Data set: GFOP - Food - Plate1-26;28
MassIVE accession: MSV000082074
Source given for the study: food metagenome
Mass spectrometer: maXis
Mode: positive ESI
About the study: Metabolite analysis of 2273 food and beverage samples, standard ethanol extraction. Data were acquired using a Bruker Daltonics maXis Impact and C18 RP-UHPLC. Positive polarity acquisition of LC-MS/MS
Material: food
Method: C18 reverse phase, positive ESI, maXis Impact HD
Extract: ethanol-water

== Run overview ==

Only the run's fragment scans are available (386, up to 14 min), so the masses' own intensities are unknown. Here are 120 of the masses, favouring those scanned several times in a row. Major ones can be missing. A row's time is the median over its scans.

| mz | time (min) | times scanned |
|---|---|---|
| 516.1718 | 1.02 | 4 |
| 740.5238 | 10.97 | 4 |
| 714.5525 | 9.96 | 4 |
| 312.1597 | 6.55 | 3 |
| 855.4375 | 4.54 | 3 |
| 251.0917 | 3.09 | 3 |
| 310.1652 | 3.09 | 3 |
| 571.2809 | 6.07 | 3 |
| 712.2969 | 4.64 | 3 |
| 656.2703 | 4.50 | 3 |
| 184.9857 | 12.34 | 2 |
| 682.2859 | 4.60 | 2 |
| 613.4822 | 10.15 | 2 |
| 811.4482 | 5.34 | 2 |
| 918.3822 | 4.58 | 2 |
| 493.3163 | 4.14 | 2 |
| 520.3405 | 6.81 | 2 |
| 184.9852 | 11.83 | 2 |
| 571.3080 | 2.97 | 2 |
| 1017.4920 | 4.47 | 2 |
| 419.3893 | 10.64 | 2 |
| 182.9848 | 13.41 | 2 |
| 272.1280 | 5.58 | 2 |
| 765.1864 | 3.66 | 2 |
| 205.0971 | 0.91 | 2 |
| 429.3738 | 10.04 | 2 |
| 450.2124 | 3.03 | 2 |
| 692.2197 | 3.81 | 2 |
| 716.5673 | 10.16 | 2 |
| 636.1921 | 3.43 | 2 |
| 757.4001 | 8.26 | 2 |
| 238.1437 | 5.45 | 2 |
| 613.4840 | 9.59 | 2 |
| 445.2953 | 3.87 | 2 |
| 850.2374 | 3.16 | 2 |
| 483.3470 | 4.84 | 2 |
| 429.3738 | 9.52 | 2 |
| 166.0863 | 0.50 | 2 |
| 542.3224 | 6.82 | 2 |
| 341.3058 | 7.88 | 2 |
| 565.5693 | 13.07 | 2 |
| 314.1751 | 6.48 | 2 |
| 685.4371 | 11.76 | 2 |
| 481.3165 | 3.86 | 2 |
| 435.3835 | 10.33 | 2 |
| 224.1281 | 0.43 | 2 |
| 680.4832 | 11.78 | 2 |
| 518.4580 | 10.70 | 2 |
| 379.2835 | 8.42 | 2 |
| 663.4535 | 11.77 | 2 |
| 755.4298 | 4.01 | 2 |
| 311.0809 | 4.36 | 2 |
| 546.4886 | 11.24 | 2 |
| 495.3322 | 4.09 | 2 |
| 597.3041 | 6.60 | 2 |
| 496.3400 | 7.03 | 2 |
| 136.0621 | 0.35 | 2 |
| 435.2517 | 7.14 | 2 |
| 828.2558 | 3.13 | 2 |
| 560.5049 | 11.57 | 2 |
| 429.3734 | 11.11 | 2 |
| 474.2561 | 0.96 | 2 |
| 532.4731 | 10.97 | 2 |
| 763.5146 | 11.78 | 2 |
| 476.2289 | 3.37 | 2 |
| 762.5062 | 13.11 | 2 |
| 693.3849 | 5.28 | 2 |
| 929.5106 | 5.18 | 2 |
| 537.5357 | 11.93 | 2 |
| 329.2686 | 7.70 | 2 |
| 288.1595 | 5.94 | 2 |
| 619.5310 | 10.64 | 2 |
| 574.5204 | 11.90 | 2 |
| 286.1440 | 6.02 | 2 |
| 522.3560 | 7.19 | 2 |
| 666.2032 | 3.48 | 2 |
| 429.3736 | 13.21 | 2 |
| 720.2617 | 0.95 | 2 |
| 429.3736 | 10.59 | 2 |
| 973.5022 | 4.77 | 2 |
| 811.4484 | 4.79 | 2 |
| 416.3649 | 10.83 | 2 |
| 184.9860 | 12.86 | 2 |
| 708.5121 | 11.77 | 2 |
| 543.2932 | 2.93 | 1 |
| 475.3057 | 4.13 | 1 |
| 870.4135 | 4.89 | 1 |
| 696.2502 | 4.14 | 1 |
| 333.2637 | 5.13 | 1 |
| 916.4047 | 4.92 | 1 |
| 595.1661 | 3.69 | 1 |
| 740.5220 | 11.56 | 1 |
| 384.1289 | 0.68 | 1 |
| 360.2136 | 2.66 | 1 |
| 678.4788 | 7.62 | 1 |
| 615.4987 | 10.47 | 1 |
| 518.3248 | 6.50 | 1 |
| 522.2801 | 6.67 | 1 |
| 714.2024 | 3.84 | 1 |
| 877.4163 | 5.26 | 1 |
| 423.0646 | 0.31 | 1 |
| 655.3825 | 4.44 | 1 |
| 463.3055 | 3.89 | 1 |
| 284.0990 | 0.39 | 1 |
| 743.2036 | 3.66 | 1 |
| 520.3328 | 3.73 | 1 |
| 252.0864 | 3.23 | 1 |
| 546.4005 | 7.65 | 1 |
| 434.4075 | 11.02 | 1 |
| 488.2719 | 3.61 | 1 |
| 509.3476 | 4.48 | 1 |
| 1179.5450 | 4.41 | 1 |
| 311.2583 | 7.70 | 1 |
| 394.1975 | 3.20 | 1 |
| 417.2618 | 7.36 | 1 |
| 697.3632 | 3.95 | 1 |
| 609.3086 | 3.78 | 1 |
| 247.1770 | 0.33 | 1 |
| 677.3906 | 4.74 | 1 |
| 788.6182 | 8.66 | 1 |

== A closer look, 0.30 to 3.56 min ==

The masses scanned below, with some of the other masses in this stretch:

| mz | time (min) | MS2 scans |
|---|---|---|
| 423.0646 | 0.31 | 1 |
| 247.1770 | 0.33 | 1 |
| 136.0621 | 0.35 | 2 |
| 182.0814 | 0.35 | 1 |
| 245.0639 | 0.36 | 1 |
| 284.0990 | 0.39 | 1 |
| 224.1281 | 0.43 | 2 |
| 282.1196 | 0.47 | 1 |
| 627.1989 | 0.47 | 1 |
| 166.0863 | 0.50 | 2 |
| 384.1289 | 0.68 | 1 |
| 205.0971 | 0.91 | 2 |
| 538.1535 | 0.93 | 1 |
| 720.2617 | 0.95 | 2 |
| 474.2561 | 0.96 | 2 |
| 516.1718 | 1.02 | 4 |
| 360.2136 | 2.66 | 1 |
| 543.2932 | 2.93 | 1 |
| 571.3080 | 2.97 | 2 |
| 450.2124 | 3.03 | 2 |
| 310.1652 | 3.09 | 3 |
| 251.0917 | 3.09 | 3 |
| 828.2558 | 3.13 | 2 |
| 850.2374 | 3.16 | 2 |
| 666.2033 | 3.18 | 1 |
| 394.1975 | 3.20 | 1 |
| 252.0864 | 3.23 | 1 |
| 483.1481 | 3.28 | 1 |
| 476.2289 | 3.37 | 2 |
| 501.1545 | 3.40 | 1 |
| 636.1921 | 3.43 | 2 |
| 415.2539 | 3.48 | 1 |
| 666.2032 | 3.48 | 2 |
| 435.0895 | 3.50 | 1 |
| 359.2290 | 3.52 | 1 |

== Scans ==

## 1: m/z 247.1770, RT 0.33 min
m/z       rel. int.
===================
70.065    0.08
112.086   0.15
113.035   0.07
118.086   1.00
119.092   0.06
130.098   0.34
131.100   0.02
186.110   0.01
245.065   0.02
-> Formula candidates: C10H23N4O3+, score 0.51. Top candidate: [M+H]+ of C10H22N4O3. Under C10H23N4O3+: peaks explained: 130.098 C5H12N3O+, 118.086 C5H12NO2+, 112.086 C5H10N3+, 70.065 C4H8N+. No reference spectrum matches.

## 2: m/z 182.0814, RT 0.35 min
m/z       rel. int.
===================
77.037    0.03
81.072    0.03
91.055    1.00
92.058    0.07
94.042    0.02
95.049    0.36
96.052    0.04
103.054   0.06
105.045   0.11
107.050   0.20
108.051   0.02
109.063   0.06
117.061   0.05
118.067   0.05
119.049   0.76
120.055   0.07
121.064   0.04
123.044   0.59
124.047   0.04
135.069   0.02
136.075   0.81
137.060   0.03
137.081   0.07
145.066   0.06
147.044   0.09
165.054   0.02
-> Neutral losses: CH2O2 (formic acid (or H2O + CO)) to 136.075. Characteristic ions: 136.075 tyrosine immonium, 91.055 benzyl/tropylium. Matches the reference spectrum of Tyrosine. Formula C9H11NO3, ion [M+H]+, structure C(c1ccc(O)cc1)C(N)C(=O)O.

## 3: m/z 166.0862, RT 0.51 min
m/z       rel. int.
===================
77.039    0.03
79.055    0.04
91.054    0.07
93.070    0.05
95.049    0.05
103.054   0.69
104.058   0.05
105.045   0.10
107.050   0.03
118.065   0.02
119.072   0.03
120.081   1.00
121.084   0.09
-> Fragment formulas: 120.081 C8H10N+, 103.054 C8H7+. [M+H]+, C9H11NO2, NC(Cc1ccccc1)C(=O)O, Phenylalanine [level 2]

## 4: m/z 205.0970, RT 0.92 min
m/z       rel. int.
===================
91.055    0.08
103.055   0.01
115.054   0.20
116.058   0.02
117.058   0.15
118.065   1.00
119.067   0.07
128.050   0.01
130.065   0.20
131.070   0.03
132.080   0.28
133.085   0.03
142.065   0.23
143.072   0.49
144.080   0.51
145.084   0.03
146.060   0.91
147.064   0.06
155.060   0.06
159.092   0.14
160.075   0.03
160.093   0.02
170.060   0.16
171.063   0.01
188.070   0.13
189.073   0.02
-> Fragment formulas: 146.060 C9H8NO+, 144.080 C10H10N+, 142.065 C10H8N+, 132.080 C9H10N+, 130.065 C9H8N+, 118.065 C8H8N+. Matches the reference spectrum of Tryptophan. Formula C11H12N2O2, ion [M+H]+, structure NC(Cc1c[nH]c2ccccc12)C(=O)O.

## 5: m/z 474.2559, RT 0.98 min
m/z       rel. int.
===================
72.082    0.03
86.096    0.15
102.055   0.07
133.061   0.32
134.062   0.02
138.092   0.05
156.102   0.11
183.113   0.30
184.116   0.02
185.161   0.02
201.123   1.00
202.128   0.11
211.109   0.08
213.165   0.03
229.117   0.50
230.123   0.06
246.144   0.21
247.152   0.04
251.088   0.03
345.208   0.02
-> Peaks explained: 229.117 C10H17N2O4+, 201.123 C9H17N2O3+, 183.113 C9H15N2O2+, 133.061 C4H9N2O3+. The ion is C20H36N5O8+. (p = 1.00)

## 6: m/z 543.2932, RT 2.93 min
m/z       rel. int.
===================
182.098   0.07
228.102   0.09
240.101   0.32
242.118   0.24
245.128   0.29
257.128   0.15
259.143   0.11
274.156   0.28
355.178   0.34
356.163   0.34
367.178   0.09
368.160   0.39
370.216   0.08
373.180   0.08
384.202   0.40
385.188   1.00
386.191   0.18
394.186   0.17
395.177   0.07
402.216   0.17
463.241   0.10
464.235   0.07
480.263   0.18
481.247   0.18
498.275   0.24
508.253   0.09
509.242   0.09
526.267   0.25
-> Precursor loses NH3 to 526.267. Formula candidates: C30H40N4NaO4+, score 0.10. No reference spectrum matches.

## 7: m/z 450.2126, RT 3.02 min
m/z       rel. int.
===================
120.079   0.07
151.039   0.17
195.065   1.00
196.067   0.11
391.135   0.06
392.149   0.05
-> Assigned ions: 195.065 C10H11O4+, 151.039 C8H7O3+. C23H32NO8+; most likely C23H32NO8 as [M]+. No structure assigned. (p = 0.85).
Chance of each structure for C23H32NO8 [M]+: COc1cc(C(O)C(CO)Oc2ccc(C(=O)OCC[N+](C)(C)C)cc2OC)ccc1O (in silico) (0.20) | something else (0.80)

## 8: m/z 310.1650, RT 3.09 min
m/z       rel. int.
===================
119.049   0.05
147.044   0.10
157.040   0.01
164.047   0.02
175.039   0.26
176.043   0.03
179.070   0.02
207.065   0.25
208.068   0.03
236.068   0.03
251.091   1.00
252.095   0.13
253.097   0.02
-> Assigned product ions: 251.091 C13H15O5+, 207.065 C11H11O4+, 147.044 C9H7O2+, 119.049 C8H7O+. Level 2: Sinapine | C16H24NO5 | [M]+ | COc1cc(C=CC(=O)OCC[N+](C)(C)C)cc(OC)c1O

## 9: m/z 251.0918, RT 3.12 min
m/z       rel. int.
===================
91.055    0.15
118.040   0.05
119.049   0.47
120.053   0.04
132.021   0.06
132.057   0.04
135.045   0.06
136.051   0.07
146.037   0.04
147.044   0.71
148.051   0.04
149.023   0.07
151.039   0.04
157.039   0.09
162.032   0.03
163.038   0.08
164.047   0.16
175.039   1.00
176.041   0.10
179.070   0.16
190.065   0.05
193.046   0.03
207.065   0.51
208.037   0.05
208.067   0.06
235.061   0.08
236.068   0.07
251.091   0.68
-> Assigned ions: 175.039 C10H7O3+, 147.044 C9H7O2+. Level 3: related to the [M+H]+ ion of Sinapic acid, COc1cc(C=CC(=O)O)cc(OC)c1O, with +C2H2 (+26.0157 Da). Ion C13H15O5+, neutral C13H14O5. Probably C2H2 more (two carbons and a double bond); the site is not known. The scaffold is a hypothesis.

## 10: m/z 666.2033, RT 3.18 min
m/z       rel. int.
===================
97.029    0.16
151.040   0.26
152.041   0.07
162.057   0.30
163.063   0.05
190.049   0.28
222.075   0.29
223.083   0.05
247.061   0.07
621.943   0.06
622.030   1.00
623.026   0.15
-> Ion formula probably C30H36NO16+. This ion alone may not settle the call. Much of the strong signal is not assigned to this ion.

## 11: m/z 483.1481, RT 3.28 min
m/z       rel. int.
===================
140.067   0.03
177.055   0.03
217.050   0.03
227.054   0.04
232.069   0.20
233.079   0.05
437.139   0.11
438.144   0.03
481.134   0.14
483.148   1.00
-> The ion is C20H28NaO12+. A better scan would help confirm this.

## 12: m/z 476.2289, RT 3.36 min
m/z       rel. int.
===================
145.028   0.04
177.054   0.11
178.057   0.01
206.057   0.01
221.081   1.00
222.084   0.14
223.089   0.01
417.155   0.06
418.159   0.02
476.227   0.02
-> Fragments: 417.155 C22H25O8+, 221.081 C12H13O4+, 177.054 C10H9O3+. Ion formula probably C25H34NO8+. (p = 0.62)

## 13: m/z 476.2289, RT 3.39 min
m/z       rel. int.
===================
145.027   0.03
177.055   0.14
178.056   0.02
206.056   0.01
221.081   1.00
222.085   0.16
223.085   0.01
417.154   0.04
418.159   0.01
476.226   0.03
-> Assigned product ions: 221.081 C12H13O4+, 177.055 C10H9O3+. Ion formula probably C25H34NO8+. (p = 0.62)

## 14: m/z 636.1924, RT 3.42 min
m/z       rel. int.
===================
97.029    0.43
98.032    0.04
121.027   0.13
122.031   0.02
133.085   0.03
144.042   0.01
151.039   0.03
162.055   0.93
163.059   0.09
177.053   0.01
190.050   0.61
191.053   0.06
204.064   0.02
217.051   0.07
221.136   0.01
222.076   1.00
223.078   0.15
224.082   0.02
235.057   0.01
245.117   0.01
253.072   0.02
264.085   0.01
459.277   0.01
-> Peaks explained: 222.076 C11H12NO4+, 190.050 C10H8NO3+, 162.055 C9H8NO2+, 97.029 C5H5O2+. Ion formula probably C29H34NO15+. (p = 0.73)

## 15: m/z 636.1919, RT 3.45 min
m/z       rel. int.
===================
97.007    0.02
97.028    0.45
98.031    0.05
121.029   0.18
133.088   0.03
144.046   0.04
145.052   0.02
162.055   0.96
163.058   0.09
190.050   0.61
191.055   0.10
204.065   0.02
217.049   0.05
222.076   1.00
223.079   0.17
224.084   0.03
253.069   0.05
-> Ion formula probably C29H34NO15+. (p = 0.73)

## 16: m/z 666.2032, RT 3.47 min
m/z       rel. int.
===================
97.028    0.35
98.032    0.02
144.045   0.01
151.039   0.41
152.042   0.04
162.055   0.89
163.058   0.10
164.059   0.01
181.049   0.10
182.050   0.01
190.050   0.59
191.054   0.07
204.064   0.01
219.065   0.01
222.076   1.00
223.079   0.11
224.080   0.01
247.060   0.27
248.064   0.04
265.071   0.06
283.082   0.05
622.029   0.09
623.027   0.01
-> Assigned ions: 222.076 C11H12NO4+, 162.055 C9H8NO2+. C30H36NO16+; most likely C30H35NO16 as [M+H]+. No structure assigned. (p = 0.82)

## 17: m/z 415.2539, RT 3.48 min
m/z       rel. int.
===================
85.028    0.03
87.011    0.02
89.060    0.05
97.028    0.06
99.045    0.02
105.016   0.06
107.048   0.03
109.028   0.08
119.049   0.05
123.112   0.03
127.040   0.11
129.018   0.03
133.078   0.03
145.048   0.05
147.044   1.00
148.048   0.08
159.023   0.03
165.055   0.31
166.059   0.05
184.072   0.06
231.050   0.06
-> Likely Nonaethylene glycol, OCCOCCOCCOCCOCCOCCOCCOCCOCCO (C18H38O10, [M+H]+). A better scan would help confirm this. (p = 0.85).
Chance of each structure for C18H38O10 [M+H]+: Nonaethylene glycol, OCCOCCOCCOCCOCCOCCOCCOCCOCCO (0.85) | something else (0.15)

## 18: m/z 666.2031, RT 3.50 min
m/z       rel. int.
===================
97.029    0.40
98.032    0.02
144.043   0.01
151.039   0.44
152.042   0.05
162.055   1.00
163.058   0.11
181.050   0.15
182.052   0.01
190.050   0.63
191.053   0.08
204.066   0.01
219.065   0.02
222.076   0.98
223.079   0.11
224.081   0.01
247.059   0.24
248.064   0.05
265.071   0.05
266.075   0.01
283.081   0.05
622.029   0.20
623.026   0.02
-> Assigned ions: 222.076 C11H12NO4+, 190.050 C10H8NO3+, 162.055 C9H8NO2+. C30H36NO16+; most likely C30H35NO16 as [M+H]+. No structure assigned. (p = 0.82)

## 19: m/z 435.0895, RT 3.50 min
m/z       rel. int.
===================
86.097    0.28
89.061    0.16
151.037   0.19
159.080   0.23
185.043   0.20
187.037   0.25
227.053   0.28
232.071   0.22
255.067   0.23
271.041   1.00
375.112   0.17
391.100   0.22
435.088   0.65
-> Precursor loses CO2 to 391.100. Low-mass fragments fit 86.097 C5H12N+. Formula: undetermined. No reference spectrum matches.

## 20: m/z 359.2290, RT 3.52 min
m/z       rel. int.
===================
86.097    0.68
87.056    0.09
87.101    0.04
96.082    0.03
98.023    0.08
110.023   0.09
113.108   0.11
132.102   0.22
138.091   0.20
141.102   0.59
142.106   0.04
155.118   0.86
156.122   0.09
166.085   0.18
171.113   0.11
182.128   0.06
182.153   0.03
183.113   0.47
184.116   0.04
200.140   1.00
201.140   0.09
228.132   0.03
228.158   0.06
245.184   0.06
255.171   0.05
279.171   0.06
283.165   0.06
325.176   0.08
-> Peaks explained: 200.140 C9H18N3O2+, 155.118 C8H15N2O+, 141.102 C7H13N2O+, 86.097 C5H12N+. C16H31N4O5+; most likely C16H30N4O5 as [M+H]+. No structure assigned. (p = 1.00)

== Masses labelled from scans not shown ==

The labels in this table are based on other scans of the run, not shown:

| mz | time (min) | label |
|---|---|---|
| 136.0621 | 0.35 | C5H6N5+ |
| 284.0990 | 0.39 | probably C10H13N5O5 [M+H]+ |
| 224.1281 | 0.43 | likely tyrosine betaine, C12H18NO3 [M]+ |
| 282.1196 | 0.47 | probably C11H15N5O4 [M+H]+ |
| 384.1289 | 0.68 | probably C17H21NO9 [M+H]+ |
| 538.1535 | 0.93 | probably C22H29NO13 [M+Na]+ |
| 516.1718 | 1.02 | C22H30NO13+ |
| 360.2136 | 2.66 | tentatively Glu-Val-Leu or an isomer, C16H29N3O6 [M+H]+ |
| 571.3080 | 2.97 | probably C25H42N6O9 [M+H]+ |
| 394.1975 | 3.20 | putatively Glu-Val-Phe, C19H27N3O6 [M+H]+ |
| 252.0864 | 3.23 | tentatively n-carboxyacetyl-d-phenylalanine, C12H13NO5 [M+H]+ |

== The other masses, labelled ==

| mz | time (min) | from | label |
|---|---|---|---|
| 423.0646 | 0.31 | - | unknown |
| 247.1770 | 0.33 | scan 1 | unknown |
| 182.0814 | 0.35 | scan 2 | putatively Tyrosine, C9H11NO3 [M+H]+ |
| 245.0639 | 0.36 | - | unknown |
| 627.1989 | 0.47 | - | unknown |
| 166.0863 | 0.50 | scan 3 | putatively Phenylalanine, C9H11NO2 [M+H]+ |
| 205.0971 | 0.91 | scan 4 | putatively Tryptophan, C11H12N2O2 [M+H]+ |
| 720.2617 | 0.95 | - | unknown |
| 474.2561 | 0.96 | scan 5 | C20H36N5O8+ |
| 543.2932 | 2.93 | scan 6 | unknown |
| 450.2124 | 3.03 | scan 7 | probably C23H32NO8 [M]+ |
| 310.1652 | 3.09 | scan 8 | putatively Sinapine, C16H24NO5 [M]+ |
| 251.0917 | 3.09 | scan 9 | probably C13H14O5 [M+H]+ |
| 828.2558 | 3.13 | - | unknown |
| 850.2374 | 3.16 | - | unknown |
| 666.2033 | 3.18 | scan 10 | tentatively C30H36NO16+ (the spectrum may be mixed) |
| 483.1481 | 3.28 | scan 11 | probably C20H28NaO12+ |
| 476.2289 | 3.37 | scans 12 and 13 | tentatively C25H34NO8+ |
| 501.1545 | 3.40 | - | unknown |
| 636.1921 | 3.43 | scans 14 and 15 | tentatively C29H34NO15+ |
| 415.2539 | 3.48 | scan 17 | likely Nonaethylene glycol, C18H38O10 [M+H]+, usually a lab contaminant |
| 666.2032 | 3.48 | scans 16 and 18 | probably C30H35NO16 [M+H]+ |
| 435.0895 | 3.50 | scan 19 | unknown |
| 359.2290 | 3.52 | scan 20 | probably C16H30N4O5 [M+H]+ |